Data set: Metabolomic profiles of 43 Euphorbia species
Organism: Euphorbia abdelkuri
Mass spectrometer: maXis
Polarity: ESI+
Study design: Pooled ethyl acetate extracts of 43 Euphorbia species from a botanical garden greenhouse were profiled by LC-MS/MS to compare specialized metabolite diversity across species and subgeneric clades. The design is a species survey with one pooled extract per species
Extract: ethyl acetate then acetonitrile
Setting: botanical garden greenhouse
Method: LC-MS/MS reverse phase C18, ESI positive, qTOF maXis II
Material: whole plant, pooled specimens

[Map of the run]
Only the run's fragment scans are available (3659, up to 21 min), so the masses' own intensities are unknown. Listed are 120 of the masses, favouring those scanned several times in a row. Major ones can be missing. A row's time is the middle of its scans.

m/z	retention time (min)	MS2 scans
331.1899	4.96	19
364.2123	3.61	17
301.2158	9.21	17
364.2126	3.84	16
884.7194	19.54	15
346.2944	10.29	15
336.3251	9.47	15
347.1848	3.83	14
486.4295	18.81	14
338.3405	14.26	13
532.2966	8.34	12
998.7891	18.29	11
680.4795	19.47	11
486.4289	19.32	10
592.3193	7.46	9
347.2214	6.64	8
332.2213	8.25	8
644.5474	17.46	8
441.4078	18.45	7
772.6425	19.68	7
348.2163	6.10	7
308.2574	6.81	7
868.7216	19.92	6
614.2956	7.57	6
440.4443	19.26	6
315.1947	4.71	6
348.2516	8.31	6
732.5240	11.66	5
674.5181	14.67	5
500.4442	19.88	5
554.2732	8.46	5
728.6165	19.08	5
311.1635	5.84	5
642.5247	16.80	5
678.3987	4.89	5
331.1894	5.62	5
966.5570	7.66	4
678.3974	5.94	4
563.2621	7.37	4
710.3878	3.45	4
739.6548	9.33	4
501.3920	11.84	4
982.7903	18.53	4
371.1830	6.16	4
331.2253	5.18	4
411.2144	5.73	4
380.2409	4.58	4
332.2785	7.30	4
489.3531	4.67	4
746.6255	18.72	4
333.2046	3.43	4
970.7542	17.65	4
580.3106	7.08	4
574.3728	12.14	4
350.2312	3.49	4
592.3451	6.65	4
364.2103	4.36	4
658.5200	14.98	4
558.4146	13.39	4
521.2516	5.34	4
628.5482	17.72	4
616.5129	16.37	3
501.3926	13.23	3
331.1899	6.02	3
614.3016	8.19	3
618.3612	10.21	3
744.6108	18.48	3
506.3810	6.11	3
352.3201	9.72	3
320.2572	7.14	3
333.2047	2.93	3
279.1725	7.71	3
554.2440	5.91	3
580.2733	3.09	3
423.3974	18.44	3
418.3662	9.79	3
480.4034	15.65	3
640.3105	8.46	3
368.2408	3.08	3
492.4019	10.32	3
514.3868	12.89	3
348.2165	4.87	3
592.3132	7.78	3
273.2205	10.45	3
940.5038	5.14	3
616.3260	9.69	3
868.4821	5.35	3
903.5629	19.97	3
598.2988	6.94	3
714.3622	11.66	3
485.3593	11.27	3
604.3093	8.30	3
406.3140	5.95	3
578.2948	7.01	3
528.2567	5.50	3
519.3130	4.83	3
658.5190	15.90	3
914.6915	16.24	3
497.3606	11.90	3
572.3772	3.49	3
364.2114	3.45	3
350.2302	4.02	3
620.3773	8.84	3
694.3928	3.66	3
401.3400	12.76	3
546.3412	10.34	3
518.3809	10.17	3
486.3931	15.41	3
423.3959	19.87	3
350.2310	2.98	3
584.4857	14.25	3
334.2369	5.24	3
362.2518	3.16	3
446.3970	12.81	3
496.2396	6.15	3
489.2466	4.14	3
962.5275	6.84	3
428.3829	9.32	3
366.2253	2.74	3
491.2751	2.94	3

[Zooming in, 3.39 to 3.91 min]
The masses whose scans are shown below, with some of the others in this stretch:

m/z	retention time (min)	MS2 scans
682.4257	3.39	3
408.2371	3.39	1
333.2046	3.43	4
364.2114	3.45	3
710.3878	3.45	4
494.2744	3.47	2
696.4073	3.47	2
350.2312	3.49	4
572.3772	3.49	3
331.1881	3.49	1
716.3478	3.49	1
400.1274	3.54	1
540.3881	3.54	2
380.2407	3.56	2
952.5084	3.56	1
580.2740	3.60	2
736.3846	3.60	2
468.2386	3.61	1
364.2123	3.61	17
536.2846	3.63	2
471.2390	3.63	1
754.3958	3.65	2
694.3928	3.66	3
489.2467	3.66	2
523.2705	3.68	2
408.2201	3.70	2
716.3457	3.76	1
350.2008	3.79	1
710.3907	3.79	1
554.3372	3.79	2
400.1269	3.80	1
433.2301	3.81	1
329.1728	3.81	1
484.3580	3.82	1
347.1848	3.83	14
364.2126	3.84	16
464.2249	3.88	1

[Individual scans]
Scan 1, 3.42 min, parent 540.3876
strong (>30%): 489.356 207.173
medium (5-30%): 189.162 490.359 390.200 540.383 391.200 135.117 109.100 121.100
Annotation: C30H54NO7+; most likely C30H50O7 as [M+NH4]+. No structure assigned.

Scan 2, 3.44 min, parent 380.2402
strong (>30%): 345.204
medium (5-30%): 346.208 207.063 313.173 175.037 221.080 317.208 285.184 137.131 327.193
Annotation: C21H34NO5+; most likely C21H30O5 as [M+NH4]+. No structure assigned.
Assigned peaks: 137.131 C10H17+ | 207.063 C11H11O4+ | 221.080 C12H13O4+ | 285.184 C19H25O2+ | 317.208 C20H29O3+ (CH5NO2 lost) | 327.193 C21H27O3+ (2 H2O + NH3 lost) | 345.204 C21H29O4+ (H2O + NH3 lost)
Chance of each structure for C21H30O5 [M+NH4]+: COC(=O)C(C)=C1C(=O)C(O)C2C3(C)CCCC(C)(C)C3CCC23OC13 (13%) | C=C(C(=O)OC)C1=CC2(O)CCC3C(C)(C)CCCC3(C)C2C(O)C1=O (4%) | COC(=O)C1C2=CC(=O)OC2(O)CC2C1CCC1C(C)(C)CCCC21C (in silico) (3%) | COC(=O)C1c2ccoc2CC2C1C(O)C(O)C1C(C)(C)CCCC21C (3%) | something else (77%)

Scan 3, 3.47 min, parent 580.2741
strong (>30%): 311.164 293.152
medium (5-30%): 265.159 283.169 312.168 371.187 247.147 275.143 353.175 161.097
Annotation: Composition C29H42NO11+; not identified further.
Assigned peaks: 247.147 C19H19+ | 293.152 C20H21O2+ | 311.164 C23H21N+•

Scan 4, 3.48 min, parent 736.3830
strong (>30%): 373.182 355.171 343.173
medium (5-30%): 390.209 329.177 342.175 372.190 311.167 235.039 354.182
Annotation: Candidate ion formulas, none certain: C36H59NNaO13+, score 0.10; C33H58N3O15+, score 0.10. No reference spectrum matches.

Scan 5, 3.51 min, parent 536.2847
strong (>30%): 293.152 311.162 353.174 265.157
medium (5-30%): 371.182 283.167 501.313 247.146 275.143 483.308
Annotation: C28H42NO9+; most likely C28H38O9 as [M+NH4]+. No structure assigned.
Assigned peaks: 247.146 C19H19+ | 265.157 C19H21O+ | 283.167 C19H23O2+ | 293.152 C20H21O2+ | 311.162 C20H23O3+ | 371.182 C22H27O5+

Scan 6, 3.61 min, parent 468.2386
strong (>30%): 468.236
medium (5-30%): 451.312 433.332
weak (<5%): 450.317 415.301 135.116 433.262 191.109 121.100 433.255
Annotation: By mass alone: 135.116 C10H15+. Formula: undetermined. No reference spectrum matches.

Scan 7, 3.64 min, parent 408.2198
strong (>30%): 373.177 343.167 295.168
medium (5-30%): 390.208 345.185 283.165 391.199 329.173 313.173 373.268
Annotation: Mass differences fit H2O to 390.208. Formula: undetermined. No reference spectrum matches.

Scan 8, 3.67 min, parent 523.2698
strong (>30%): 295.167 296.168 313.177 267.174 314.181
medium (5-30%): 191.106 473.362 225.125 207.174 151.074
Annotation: Formula: undetermined. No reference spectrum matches.

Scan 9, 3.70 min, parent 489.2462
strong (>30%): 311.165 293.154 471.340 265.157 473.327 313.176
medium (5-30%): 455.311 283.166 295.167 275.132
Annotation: Ion formula probably C27H37O8+.

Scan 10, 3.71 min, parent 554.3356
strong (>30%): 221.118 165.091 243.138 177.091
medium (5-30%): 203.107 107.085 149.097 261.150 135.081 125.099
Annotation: By mass alone: 107.085 C8H11+. Formula: undetermined. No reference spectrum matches.

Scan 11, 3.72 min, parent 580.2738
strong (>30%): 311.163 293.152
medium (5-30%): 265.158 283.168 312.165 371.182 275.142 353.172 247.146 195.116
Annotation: C29H42NO11+; most likely C29H38O11 as [M+NH4]+. No structure assigned.
Assigned peaks: 195.116 C15H15+ | 247.146 C19H19+ | 265.158 C19H21O+ | 275.142 C20H19O+ | 283.168 C19H23O2+ | 293.152 C20H21O2+ | 311.163 C20H23O3+ | 353.172 C22H25O4+ | 371.182 C22H27O5+

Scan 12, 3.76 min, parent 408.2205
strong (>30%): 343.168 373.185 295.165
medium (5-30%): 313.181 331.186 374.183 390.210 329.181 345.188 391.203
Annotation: Mass differences fit H2O to 390.210. Formula: undetermined. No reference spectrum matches.

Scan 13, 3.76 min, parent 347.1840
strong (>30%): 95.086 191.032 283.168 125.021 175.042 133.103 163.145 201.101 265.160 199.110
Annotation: Ion formula probably C20H27O5+. Some main peaks are unassigned, so the spectrum may be mixed.

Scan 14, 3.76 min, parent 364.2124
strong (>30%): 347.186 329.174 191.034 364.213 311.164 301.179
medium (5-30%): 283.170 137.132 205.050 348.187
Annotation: Reads as metal adduct ion.

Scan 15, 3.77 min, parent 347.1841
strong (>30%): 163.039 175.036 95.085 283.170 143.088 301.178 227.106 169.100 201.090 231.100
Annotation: Composition C20H27O5+; not identified further.

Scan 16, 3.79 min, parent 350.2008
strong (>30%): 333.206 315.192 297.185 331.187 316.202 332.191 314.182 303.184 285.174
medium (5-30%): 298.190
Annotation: Mass differences fit H2O to 332.191. Formula: undetermined. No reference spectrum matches.

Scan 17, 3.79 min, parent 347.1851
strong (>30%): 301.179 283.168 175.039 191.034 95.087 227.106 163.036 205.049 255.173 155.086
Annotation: Likely calcium adduct ion: CaC17H32O3Na+.

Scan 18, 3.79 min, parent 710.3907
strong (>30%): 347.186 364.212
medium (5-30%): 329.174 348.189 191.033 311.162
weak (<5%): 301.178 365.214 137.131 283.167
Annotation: Ion formula probably C41H52N5O6+.
Assigned peaks: 301.178 C19H25O3+ | 311.162 C20H23O3+

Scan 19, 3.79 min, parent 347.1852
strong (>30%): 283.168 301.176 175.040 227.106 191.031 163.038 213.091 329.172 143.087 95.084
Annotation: Ion formula probably C20H27O5+. This scan alone may not settle the call.
Assigned peaks: 95.084 C7H11+ | 163.038 C9H7O3+ | 227.106 C15H15O2+ | 283.168 C19H23O2+ (CH2O2 + H2O lost) | 301.176 C19H25O3+ (CH2O2 lost) | 329.172 C20H25O4+ (H2O lost)

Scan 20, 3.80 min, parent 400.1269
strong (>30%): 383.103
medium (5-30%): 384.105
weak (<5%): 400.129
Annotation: Candidate ion formulas, none certain: C18H23N3NaO4S+, score 0.19; C18H21F3N3O2S+, score 0.17. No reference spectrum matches.

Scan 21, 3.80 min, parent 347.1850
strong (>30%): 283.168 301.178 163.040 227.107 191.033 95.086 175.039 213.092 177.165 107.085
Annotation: Composition C20H27O5+; not identified further. This scan alone may not settle the call.
Assigned peaks: 95.086 C7H11+ | 107.085 C8H11+ | 191.033 C10H7O4+ | 283.168 C19H23O2+ (CH2O2 + H2O lost) | 301.178 C19H25O3+ (CH2O2 lost)

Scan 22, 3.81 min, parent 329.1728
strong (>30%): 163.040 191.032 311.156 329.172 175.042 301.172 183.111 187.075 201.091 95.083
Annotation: C20H25O4+; most likely C20H24O4 as [M+H]+. No structure assigned.

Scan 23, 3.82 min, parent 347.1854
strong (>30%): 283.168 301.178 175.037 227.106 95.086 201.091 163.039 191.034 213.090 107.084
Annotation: Likely calcium adduct ion: CaC17H32O3Na+.

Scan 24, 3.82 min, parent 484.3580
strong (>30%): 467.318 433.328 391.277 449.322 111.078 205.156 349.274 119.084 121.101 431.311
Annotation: Mass differences fit H2O + NH3 to 449.322. By mass alone: 119.084 C9H11+. Formula: undetermined. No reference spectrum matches.

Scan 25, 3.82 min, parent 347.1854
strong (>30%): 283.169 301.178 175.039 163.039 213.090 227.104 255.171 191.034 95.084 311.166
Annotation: Likely calcium adduct ion: CaC17H32O3Na+.

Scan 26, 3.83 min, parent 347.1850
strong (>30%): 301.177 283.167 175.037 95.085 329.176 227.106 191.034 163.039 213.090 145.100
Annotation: Likely calcium adduct ion: CaC17H32O3Na+.

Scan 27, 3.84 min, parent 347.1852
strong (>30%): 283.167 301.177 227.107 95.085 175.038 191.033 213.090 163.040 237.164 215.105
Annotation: Likely calcium adduct ion: CaC17H32O3Na+.

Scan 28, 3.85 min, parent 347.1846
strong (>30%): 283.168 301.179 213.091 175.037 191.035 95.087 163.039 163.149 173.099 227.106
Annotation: Composition C20H27O5+; not identified further. This scan alone may not settle the call.

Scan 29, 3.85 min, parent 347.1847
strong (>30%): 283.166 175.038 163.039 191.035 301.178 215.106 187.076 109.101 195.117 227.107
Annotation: Composition C20H27O5+; not identified further. This scan alone may not settle the call.

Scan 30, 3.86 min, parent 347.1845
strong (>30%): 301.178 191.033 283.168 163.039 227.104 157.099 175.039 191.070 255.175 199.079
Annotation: C20H27O5+; most likely C20H26O5 as [M+H]+. No structure assigned.

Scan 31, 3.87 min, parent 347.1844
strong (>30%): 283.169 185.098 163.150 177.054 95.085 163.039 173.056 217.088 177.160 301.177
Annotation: Composition C20H27O5+; not identified further.

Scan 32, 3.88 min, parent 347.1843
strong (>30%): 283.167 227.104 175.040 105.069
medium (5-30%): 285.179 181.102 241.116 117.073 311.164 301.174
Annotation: C20H27O5+; most likely C20H26O5 as [M+H]+. No structure assigned. Some main peaks are unassigned, so the spectrum may be mixed.

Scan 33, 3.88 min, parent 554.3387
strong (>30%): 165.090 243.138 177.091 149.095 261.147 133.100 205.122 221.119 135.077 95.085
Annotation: By mass alone: 165.090 C10H13O2+, 133.100 C10H13+, 95.085 C7H11+. Formula: undetermined. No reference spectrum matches.

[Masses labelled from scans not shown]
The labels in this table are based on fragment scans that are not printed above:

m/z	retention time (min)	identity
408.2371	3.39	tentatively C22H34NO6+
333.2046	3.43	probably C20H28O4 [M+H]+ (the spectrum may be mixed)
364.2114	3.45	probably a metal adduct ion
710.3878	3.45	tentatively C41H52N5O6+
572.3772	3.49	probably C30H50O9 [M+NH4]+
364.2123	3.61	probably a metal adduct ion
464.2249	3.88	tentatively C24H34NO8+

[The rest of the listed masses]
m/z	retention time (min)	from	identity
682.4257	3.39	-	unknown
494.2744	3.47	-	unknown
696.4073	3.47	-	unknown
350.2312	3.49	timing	probably [M+NH4]+ of the molecule that gives 333.2046 (C20H28O4)
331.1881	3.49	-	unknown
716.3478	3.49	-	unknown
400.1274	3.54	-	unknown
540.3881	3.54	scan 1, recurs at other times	probably C30H50O7 [M+NH4]+ (perhaps background, or a peak's tail)
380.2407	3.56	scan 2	probably C21H30O5 [M+NH4]+
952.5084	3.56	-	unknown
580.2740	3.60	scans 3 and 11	probably C29H38O11 [M+NH4]+
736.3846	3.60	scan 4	unknown
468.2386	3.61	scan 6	unknown
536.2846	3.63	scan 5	probably C28H38O9 [M+NH4]+
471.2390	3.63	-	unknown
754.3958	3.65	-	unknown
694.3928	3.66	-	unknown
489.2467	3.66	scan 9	tentatively C27H37O8+
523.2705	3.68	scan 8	unknown
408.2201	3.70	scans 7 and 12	unknown
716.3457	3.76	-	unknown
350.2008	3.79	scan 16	unknown
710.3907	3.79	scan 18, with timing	tentatively C41H52N5O6+, though it may just be [2M+NH4]+ of the molecule that gives 347.1848 (C20H26O5)
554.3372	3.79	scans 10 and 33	unknown
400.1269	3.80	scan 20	unknown
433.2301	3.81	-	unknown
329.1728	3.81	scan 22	probably C20H24O4 [M+H]+
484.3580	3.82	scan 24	unknown
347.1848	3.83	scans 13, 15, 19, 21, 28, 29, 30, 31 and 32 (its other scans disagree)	probably C20H26O5 [M+H]+
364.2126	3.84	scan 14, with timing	probably [M+NH4]+ of the molecule that gives 347.1848 (C20H26O5)

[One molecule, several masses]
- At 3.43 min, 2 masses probably come from one molecule, C20H28O4: 333.2046 [M+H]+ and 350.2312 [M+NH4]+.
- At 3.83 min, 2 masses probably come from one molecule, C20H26O5: 347.1848 [M+H]+ and 364.2126 [M+NH4]+.